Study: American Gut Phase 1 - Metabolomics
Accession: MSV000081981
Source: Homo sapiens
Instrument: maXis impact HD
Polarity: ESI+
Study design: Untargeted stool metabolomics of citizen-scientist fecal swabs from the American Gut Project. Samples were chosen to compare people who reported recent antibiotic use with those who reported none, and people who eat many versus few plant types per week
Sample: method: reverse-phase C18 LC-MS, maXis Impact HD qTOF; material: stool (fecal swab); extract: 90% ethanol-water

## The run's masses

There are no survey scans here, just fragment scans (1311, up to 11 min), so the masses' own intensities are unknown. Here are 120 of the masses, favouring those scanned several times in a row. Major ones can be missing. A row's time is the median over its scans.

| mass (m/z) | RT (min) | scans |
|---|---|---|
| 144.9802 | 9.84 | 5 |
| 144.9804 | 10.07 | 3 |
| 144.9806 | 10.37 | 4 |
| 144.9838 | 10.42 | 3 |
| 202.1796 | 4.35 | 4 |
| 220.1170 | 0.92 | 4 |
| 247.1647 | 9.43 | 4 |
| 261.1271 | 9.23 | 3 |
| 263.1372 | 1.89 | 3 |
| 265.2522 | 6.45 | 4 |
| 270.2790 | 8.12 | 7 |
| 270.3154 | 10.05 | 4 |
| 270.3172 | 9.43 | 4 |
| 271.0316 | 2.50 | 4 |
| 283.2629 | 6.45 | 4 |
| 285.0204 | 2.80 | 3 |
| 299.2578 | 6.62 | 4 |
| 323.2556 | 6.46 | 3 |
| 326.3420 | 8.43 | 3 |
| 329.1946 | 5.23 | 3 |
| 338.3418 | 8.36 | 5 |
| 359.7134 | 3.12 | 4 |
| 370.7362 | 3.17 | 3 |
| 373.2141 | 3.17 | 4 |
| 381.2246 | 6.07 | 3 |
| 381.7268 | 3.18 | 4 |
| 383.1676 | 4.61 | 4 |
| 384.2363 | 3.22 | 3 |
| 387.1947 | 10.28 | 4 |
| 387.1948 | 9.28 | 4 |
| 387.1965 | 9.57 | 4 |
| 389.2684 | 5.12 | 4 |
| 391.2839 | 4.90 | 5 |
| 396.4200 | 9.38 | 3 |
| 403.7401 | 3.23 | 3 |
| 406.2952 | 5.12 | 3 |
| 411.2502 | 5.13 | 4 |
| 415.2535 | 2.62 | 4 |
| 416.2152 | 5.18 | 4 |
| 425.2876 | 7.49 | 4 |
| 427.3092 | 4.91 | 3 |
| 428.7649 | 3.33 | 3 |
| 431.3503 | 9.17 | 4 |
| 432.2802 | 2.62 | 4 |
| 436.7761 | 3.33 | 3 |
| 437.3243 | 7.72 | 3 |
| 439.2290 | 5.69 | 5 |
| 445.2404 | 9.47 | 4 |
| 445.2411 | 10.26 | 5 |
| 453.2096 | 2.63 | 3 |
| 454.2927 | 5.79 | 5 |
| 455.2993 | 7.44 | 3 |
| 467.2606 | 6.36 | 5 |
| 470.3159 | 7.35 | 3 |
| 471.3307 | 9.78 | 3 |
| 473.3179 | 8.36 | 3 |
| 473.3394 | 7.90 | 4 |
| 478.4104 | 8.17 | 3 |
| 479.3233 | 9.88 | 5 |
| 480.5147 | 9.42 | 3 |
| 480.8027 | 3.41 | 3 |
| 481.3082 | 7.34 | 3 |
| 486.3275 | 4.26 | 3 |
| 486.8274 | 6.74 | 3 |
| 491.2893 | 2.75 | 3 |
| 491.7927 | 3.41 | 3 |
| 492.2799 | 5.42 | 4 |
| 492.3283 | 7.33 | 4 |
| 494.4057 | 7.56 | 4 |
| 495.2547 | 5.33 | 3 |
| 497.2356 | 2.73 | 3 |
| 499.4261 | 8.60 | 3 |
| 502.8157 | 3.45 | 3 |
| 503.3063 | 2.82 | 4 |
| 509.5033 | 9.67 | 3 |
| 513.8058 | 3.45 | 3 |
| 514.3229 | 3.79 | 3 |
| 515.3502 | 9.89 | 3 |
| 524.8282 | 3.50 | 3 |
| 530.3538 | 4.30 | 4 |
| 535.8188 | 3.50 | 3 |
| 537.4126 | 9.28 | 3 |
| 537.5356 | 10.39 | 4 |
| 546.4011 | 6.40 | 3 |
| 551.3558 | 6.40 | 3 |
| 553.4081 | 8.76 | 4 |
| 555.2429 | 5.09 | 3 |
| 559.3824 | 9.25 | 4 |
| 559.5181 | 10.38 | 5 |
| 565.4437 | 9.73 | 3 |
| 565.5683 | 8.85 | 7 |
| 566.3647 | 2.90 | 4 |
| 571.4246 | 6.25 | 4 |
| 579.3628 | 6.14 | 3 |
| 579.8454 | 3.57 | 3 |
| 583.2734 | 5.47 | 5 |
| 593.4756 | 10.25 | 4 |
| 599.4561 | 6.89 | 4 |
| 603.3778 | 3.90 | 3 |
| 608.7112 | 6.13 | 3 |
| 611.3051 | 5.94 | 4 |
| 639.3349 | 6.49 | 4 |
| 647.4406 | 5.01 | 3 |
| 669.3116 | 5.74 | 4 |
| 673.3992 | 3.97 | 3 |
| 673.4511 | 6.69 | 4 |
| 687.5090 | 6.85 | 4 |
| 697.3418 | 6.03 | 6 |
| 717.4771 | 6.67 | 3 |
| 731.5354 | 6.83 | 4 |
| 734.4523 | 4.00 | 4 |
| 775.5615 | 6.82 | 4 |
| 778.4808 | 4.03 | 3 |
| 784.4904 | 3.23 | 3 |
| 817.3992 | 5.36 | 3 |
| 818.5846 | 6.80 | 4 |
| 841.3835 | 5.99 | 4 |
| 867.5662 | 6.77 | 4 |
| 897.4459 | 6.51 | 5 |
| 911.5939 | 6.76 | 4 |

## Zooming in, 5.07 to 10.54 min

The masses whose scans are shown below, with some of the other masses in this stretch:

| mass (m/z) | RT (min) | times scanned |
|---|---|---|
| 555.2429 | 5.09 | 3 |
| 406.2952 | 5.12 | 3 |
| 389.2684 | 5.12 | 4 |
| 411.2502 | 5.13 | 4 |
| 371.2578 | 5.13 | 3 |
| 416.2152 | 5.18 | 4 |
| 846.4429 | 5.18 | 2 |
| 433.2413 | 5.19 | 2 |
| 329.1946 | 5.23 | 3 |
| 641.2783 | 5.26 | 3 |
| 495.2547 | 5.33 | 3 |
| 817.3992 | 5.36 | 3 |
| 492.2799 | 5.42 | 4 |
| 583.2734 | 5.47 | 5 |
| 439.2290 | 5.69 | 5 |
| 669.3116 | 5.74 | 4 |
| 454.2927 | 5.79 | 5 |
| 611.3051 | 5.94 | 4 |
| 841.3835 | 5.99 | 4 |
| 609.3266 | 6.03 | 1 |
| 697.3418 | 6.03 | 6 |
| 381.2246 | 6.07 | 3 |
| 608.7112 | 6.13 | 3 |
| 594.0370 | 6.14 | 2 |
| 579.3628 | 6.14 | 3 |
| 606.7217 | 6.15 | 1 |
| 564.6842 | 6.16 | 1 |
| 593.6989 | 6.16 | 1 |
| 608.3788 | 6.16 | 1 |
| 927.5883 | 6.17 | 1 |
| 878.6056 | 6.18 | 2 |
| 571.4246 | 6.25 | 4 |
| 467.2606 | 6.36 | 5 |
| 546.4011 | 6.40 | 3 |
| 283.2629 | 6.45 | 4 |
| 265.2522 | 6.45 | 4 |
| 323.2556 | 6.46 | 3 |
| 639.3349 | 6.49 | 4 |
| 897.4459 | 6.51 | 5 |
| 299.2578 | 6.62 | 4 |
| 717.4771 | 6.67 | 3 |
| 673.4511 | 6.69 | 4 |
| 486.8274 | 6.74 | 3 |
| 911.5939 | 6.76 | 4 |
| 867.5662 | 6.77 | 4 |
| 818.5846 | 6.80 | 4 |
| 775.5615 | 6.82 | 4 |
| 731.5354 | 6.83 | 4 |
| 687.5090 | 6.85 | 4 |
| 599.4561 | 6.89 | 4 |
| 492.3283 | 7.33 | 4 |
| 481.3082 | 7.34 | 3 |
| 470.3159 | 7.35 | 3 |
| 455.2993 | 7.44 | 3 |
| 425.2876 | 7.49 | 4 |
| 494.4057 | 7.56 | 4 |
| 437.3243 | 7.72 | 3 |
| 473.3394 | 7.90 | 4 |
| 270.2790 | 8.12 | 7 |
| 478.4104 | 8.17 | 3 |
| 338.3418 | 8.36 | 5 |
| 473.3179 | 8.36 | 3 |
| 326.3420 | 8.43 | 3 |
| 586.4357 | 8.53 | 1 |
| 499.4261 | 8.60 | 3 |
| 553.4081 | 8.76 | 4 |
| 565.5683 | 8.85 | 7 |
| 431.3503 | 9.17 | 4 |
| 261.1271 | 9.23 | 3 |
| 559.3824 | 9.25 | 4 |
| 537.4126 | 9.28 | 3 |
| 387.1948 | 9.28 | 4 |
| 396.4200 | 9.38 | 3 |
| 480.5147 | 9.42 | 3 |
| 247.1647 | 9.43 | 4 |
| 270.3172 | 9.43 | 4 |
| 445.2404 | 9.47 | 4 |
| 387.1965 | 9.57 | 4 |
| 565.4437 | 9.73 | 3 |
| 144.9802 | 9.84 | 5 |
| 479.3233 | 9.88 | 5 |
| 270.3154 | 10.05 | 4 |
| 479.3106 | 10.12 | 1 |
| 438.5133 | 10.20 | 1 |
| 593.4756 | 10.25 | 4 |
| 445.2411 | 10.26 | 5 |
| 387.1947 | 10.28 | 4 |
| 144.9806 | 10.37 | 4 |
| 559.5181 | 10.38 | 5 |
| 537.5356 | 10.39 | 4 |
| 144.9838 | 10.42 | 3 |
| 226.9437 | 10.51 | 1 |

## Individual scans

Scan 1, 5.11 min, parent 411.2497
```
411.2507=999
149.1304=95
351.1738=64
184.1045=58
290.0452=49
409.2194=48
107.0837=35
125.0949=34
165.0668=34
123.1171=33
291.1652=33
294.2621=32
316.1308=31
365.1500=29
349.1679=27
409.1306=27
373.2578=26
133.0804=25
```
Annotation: Tentative composition C24H36NaO4+. This scan alone may not settle the call.

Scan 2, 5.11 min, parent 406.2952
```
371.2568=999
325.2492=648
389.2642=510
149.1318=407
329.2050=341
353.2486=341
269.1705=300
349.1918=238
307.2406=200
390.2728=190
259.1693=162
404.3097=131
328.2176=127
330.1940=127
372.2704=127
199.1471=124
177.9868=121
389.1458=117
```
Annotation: The ion is C24H40NO4+. Much of the strong signal is not assigned to this ion.

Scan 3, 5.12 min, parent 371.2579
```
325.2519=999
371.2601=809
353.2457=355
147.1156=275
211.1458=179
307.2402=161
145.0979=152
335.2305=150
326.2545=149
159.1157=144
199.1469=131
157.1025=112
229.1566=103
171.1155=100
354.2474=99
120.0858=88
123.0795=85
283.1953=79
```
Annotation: Losses from the precursor: H2O to 353.2457, CH2O2 to 325.2519, CH2O2 + H2O to 307.2402. Candidate ion formulas, none certain: C24H35O3+ 0.93. Assuming C24H35O3+: fragment formulas: 353.2457 C24H33O2+, 325.2519 C23H33O+, 307.2402 C23H31+, 199.1469 C15H19+, 171.1155 C13H15+, 159.1157 C12H15+, 147.1156 C11H15+, 123.0795 C8H11O+. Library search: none.

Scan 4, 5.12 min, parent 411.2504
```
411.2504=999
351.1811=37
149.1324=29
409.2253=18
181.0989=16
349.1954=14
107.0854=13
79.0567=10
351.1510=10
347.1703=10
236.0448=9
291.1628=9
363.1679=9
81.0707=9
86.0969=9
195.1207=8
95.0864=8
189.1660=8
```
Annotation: Small ions: 149.1324 C11H17+, 107.0854 C8H11+, 86.0969 C5H12N+. Often a marker: 86.0969 (leucine or isoleucine immonium); isomers are possible. No confident formula. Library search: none.

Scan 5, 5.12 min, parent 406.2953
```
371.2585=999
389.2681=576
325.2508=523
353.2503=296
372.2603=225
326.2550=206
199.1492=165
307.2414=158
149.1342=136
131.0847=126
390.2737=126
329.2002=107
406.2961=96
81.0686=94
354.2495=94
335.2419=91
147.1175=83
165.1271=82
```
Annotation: The ion is C24H40NO4+. This scan alone may not settle the call.
Peaks:
  131.0847 C10H11+
  147.1175 C11H15+
  165.1271 C11H17O+
  307.2414 C23H31+
  325.2508 C23H33O+
  371.2585 C24H35O3+
  389.2681 C24H37O4+
  406.2961 C24H40NO4+ precursor

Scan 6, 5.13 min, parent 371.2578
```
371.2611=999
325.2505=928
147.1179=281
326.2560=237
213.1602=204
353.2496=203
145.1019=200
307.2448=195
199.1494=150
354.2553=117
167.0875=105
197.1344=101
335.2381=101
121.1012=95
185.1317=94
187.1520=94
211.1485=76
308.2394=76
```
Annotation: Losses from the precursor: CH2O2 to 325.2505. Small ions: 145.1019 C11H13+, 121.1012 C9H13+. No confident formula. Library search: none.

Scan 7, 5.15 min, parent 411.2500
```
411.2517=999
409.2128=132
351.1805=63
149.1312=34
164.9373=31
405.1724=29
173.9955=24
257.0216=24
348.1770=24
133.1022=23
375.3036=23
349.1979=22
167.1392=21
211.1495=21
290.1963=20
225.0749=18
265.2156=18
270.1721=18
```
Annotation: Tentative composition C24H36NaO4+. This scan alone may not settle the call.

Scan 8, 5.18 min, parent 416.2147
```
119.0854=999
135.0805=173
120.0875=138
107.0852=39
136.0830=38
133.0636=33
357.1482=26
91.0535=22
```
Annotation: Small ions: 135.0805 C9H11O+, 119.0854 C9H11+. No confident formula. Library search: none.

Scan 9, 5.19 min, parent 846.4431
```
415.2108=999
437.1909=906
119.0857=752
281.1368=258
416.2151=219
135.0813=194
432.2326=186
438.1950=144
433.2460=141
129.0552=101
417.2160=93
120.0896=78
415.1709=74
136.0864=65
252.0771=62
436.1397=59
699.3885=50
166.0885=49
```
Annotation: Small ions: 129.0552 C6H9O3+, 119.0857 C9H11+. No confident formula. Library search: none.

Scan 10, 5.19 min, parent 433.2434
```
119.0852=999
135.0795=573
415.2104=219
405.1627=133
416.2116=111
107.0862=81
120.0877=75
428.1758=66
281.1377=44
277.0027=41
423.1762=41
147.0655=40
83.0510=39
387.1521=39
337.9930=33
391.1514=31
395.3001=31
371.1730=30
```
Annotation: Small ions: 119.0852 C9H11+, 107.0862 C8H11+. No confident formula. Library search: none.

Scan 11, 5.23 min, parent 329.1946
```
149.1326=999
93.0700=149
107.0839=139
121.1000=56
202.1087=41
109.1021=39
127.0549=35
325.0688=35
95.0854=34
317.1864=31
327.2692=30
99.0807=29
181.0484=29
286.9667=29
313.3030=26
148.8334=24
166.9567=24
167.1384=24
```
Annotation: Ion C17H29O6+, likely [M+H]+ of C17H28O6; structure open. This scan alone may not settle the call.
Peaks:
  93.0700 C7H9+
  121.1000 C9H13+
  149.1326 C11H17+

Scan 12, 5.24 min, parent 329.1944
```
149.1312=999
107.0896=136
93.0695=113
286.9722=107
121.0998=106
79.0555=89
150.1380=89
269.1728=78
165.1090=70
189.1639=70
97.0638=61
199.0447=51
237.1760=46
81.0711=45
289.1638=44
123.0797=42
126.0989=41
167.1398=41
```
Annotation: The ion is C17H29O6+. This scan alone may not settle the call.
Peaks:
  93.0695 C7H9+
  97.0638 C6H9O+
  123.0797 C8H11O+
  149.1312 C11H17+
  189.1639 C14H21+
  269.1728 C15H25O4+
  289.1638 C14H25O6+

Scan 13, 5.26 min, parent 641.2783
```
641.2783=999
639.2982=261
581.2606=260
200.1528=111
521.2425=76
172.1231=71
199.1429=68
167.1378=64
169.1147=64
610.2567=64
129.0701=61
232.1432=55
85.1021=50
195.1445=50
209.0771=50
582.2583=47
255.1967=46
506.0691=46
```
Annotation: Tentative composition C29H46NaO14+. This scan alone may not settle the call.

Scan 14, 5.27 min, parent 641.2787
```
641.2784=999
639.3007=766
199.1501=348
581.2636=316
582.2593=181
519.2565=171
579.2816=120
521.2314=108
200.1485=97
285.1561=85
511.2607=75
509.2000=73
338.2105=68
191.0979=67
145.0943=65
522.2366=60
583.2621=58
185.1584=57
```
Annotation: Tentative composition C29H46NaO14+. This scan alone may not settle the call.

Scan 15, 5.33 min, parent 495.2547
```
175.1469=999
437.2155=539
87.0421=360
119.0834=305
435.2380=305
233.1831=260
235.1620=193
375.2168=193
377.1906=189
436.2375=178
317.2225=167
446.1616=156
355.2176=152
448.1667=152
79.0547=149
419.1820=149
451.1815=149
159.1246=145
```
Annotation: Small ions: 79.0547 C6H7+. No confident formula. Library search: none.

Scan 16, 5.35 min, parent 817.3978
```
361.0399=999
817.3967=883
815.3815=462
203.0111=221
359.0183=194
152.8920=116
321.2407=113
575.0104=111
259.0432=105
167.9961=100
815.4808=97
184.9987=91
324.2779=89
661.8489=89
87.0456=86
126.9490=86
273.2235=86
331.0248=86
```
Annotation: Tentative composition C41H62NaO15+. Class: Prenol lipids.
Possible structures for C41H62O15 [M+Na]+ (probability):
  0.19 Betavulgaroside IV, CC1(C)CCC2(C(=O)O)CCC3(C)C(=CCC4C5(C)CCC(OC6OC(C(=O)O)C(O)C(OC(OCC(=O)O)C(O)C(=O)O)C6O)C(C)(C)C5CCC43C)C2C1
  0.81 other
Peaks:
  361.0399 C13H13O12+
  817.3967 C41H62NaO15+ precursor

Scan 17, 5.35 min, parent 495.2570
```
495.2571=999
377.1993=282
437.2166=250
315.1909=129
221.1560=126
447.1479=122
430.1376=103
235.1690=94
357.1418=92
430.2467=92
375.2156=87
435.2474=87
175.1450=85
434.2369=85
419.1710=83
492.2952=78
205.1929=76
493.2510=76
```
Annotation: Tentative composition C24H40NaO9+. This scan alone may not settle the call.

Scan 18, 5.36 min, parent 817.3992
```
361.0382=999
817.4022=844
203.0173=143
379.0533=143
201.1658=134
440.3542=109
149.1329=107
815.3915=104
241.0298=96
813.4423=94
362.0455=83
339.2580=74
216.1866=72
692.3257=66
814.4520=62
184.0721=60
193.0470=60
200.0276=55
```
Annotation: Ion C41H62NaO15+, likely [M+Na]+ of C41H62O15; structure open. Class: Prenol lipids.
Possible structures for C41H62O15 [M+Na]+ (probability):
  0.43 Betavulgaroside IV, CC1(C)CCC2(C(=O)O)CCC3(C)C(=CCC4C5(C)CCC(OC6OC(C(=O)O)C(O)C(OC(OCC(=O)O)C(O)C(=O)O)C6O)C(C)(C)C5CCC43C)C2C1
  0.57 other
Peaks:
  149.1329 C11H17+
  193.0470 C8H10NaO4+
  203.0173 C7H7O7+
  817.4022 C41H62NaO15+ precursor

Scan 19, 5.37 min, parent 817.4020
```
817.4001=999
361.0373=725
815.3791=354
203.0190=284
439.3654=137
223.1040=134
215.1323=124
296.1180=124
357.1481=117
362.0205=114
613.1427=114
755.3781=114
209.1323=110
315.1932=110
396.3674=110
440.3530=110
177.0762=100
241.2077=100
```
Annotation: Tentative composition C41H62NaO15+. This scan alone may not settle the call.

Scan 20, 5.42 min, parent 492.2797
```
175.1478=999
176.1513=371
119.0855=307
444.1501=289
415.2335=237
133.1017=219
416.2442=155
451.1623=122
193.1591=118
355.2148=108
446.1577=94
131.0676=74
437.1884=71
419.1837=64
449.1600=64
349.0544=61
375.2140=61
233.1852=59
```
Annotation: Ion C23H42NO10+, likely [M+NH4]+ of C23H38O10; structure open. This scan alone may not settle the call.
Peaks:
  119.0855 C9H11+
  133.1017 C10H13+
  175.1478 C13H19+
  193.1591 C13H21O+
  355.2148 C22H29NO3+•
  375.2140 C22H31O5+
  415.2335 C21H35O8+

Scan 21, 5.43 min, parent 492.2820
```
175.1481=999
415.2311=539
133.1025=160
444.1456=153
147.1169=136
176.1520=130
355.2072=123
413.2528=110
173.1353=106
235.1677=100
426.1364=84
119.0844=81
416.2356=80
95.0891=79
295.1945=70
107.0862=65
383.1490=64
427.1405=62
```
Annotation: Ion C23H42NO10+, likely [M+NH4]+ of C23H38O10; structure open. This scan alone may not settle the call.
Peaks:
  107.0862 C8H11+
  119.0844 C9H11+
  147.1169 C11H15+
  175.1481 C13H19+
  235.1677 C15H23O2+
  413.2528 C22H37O7+
  415.2311 C21H35O8+

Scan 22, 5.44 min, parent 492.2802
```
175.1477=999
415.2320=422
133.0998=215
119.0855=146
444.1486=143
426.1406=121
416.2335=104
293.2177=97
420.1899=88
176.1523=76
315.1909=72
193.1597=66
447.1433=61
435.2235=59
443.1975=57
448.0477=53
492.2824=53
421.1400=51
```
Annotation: Ion C23H42NO10+, likely [M+NH4]+ of C23H38O10; structure open. This scan alone may not settle the call.
Peaks:
  119.0855 C9H11+
  175.1477 C13H19+
  415.2320 C21H35O8+
  435.2235 C20H35O10+
  492.2824 C23H42NO10+ precursor

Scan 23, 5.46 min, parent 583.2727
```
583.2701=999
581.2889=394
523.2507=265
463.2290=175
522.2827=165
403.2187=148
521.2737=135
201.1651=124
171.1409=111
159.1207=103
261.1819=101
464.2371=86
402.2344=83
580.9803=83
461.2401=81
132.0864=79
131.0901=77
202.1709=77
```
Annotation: Tentative composition C27H44NaO12+.
Peaks:
  202.1709 C15H22+•
  261.1819 C15H26NaO2+
  402.2344 C22H35NaO5+•
  403.2187 C16H35O11+
  461.2401 C22H37O10+
  521.2737 C26H42NaO9+
  523.2507 C25H40NaO10+
  583.2701 C27H44NaO12+ precursor

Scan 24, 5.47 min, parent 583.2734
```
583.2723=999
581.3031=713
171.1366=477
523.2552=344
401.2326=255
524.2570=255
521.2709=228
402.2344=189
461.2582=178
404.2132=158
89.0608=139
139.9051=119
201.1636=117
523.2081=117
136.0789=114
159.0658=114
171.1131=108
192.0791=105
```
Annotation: Tentative composition C27H44NaO12+. This scan alone may not settle the call.
Peaks:
  159.0658 C7H11O4+
  171.1366 C10H19O2+
  201.1636 C15H21+
  401.2326 C24H33O5+
  402.2344 C22H35NaO5+•
  461.2582 C19H41O12+
  521.2709 C26H42NaO9+
  523.2552 C27H39O10+
  524.2570 C25H41NaO10+•
  583.2723 C27H44NaO12+ precursor

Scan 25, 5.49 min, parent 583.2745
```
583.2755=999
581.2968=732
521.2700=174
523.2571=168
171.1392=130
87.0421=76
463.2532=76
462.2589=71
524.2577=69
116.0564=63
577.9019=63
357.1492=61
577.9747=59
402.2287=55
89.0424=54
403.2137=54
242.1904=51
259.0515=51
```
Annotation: Tentative composition C27H44NaO12+. This scan alone may not settle the call.

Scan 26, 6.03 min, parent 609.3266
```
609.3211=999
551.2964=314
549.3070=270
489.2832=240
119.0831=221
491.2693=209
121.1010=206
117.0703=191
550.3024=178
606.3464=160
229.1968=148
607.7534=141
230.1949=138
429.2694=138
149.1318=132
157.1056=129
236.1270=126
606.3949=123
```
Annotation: Losses from the precursor: C2H4O2 to 549.3070. Small ions: 149.1318 C11H17+, 121.1010 C9H13+, 117.0703 C9H9+. No confident formula. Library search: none.

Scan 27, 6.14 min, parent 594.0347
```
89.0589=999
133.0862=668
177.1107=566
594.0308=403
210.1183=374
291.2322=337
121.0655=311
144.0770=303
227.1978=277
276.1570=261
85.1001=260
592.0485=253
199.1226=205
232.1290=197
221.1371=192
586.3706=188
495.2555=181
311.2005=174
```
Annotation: Small ions: 133.0862 C6H13O3+, 121.0655 C8H9O+, 89.0589 C4H9O2+, 85.1001 C6H13+. Often a marker: 133.0862 (polyethylene glycol unit), 89.0589 (polyethylene glycol unit); isomers are possible. No confident formula. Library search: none.

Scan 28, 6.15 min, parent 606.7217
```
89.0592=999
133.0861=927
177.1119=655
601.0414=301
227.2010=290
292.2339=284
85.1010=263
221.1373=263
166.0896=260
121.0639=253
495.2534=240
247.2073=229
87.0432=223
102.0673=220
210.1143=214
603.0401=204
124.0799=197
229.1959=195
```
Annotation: Small ions: 133.0861 C6H13O3+, 89.0592 C4H9O2+, 87.0432 C4H7O2+, 85.1010 C6H13+. Often a marker: 133.0861 (polyethylene glycol unit), 89.0592 (polyethylene glycol unit); isomers are possible. No confident formula. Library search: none.

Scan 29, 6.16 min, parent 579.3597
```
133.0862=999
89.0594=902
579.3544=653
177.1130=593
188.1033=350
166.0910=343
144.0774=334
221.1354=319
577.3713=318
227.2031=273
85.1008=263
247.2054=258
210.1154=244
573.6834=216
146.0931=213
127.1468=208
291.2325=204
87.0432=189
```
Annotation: Small ions: 133.0862 C6H13O3+, 89.0594 C4H9O2+, 87.0432 C4H7O2+, 85.1008 C6H13+. Often a marker: 133.0862 (polyethylene glycol unit), 89.0594 (polyethylene glycol unit); isomers are possible. No confident formula. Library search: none.

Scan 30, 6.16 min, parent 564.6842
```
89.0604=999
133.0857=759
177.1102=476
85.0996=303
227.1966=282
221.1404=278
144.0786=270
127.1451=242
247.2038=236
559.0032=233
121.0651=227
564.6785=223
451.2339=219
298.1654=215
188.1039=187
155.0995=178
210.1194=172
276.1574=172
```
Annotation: Small ions: 121.0651 C8H9O+, 89.0604 C4H9O2+. Often a marker: 89.0604 (polyethylene glycol unit); isomers are possible. No confident formula. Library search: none.

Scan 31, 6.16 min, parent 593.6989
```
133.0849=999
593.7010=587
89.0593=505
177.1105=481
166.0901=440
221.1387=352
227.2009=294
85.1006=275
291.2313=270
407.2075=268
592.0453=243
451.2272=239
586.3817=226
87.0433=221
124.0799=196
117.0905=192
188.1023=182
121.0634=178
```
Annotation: Small ions: 89.0593 C4H9O2+, 87.0433 C4H7O2+, 85.1006 C6H13+. Often a marker: 89.0593 (polyethylene glycol unit); isomers are possible. No confident formula. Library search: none.

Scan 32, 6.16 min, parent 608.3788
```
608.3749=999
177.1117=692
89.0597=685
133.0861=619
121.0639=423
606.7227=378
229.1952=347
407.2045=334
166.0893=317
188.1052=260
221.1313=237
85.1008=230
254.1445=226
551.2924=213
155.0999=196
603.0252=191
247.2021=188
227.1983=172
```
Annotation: Small ions: 133.0861 C6H13O3+, 89.0597 C4H9O2+, 85.1008 C6H13+. Often a marker: 133.0861 (polyethylene glycol unit), 89.0597 (polyethylene glycol unit); isomers are possible. No confident formula. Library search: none.

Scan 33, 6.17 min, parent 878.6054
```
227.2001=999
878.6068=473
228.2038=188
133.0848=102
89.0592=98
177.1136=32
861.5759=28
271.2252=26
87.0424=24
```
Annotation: Likely CCCCCCCCCCCC(=O)OCCOCCOCCOCCOCCOCCOCCOCCOCCOCCOCCOCCOCCOCCOCCO or a close isomer (C42H84O17, [M+NH4]+). Class: Fatty Acyls.
Peaks:
  89.0592 C4H9O2+
  133.0848 C6H13O3+
  227.2001 C14H27O2+
  878.6068 C42H88NO17+ precursor

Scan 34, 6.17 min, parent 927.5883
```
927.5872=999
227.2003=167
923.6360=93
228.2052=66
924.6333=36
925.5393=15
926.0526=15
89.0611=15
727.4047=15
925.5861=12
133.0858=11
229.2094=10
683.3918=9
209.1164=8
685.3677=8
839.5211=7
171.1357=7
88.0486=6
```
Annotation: Tentative composition C44H88NaO18+. This scan alone may not settle the call.

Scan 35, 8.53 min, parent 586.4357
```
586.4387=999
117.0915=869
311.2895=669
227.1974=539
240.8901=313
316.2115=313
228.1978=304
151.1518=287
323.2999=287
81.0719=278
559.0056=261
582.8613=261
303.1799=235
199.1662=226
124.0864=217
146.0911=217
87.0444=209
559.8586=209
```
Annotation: Small ions: 146.0911 C5H12N3O2+, 124.0864 C6H10N3+, 117.0915 C6H13O2+, 87.0444 C4H7O2+. No confident formula. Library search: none.

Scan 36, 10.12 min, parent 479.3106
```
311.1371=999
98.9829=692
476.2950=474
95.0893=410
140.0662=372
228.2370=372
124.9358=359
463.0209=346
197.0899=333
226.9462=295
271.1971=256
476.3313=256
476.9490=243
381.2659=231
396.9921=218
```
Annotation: Tentative composition C24H48O7P+. This scan alone may not settle the call.

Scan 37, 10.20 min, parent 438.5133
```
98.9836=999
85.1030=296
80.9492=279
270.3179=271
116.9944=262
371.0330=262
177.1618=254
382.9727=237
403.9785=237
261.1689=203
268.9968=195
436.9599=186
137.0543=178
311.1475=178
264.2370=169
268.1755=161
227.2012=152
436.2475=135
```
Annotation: Reads as inorganic or metal-containing ion. This scan alone may not settle the call.

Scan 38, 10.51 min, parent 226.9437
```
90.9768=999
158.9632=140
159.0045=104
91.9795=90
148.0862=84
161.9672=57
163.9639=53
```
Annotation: Reads as inorganic or metal-containing ion. This scan alone may not settle the call.

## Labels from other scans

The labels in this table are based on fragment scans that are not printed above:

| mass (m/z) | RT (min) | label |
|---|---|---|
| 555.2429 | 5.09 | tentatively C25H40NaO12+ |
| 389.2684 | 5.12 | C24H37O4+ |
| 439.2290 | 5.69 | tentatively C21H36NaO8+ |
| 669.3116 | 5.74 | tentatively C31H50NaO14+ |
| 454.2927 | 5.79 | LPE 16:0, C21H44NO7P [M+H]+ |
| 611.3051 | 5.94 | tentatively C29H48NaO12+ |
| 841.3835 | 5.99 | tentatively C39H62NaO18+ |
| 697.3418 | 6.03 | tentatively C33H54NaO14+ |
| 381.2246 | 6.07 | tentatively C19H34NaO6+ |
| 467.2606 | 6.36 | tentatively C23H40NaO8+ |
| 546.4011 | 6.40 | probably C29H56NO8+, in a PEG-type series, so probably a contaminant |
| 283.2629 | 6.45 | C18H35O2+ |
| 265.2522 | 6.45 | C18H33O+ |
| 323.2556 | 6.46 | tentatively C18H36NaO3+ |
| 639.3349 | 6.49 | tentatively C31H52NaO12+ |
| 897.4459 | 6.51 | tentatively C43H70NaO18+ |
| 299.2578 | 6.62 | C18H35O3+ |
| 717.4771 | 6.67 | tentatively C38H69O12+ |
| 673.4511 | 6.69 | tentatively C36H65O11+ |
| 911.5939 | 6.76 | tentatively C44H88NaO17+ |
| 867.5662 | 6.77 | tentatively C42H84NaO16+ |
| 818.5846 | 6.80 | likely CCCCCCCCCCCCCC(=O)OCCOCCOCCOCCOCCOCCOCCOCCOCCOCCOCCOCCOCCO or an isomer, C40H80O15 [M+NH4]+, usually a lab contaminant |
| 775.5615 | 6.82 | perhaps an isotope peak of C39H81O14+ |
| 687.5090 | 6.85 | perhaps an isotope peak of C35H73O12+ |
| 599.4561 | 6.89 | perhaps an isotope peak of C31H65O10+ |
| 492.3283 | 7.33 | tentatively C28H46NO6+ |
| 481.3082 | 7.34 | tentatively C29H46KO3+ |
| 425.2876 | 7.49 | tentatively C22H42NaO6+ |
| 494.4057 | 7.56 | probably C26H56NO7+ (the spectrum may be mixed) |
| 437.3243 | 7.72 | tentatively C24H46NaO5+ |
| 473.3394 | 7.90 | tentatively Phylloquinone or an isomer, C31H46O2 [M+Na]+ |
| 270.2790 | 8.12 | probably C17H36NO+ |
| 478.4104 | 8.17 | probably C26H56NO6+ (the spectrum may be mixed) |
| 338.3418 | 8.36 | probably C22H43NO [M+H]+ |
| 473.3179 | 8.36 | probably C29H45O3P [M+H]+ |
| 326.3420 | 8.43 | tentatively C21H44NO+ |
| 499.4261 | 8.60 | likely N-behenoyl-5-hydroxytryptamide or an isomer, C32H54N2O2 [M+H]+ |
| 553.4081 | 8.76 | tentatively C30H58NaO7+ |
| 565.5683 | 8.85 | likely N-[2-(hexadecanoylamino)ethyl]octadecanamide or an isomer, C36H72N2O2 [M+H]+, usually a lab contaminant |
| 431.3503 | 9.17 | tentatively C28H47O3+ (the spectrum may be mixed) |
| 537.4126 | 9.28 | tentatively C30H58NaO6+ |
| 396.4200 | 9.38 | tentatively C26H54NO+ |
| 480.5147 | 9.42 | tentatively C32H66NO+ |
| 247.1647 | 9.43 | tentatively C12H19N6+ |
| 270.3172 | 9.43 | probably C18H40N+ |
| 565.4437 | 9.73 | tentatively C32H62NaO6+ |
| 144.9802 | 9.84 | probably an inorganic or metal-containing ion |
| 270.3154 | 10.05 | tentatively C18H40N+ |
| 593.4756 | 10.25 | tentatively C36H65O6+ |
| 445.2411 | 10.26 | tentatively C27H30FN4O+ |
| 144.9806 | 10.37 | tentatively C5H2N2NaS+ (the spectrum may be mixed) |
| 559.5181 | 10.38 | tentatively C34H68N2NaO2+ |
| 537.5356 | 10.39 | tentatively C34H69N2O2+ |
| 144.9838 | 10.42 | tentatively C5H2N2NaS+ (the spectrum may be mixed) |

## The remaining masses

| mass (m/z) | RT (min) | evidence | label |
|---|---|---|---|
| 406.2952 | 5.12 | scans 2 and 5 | probably C24H40NO4+ (the spectrum may be mixed) |
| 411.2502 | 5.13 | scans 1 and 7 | tentatively C24H36NaO4+ |
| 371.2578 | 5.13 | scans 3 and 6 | unassigned |
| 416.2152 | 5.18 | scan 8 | unassigned |
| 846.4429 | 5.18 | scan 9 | unassigned |
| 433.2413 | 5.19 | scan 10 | unassigned |
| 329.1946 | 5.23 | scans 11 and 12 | probably C17H28O6 [M+H]+ |
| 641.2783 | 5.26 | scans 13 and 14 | tentatively C29H46NaO14+ |
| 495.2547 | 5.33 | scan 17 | tentatively C24H40NaO9+ |
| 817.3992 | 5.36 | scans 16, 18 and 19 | probably C41H62O15 [M+Na]+ |
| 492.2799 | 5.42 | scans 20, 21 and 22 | probably C23H38O10 [M+NH4]+ |
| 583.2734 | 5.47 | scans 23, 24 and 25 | tentatively C27H44NaO12+ |
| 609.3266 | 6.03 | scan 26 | unassigned |
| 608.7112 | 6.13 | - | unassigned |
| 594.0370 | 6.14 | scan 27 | unassigned |
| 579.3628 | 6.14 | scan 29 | unassigned |
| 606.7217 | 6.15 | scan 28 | unassigned |
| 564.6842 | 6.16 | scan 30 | unassigned |
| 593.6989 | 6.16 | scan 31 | unassigned |
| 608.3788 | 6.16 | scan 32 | unassigned |
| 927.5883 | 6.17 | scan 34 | tentatively C44H88NaO18+ |
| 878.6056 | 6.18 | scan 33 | likely CCCCCCCCCCCC(=O)OCCOCCOCCOCCOCCOCCOCCOCCOCCOCCOCCOCCOCCOCCOCCO or an isomer, C42H84O17 [M+NH4]+, usually a lab contaminant |
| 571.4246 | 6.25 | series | likely a PEG-type polymer or detergent, one of a series with steps of C2H4O |
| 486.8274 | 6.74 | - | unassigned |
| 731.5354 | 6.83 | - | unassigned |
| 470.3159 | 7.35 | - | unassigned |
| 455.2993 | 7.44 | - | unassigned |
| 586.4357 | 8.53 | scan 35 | unassigned |
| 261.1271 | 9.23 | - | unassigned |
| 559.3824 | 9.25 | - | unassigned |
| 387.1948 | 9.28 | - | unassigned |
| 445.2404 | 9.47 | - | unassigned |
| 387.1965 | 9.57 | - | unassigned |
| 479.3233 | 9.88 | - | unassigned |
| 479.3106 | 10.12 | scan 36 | tentatively C24H48O7P+ |
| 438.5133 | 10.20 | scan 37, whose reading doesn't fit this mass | unassigned |
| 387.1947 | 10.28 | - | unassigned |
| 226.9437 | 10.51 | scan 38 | probably an inorganic or metal-containing ion |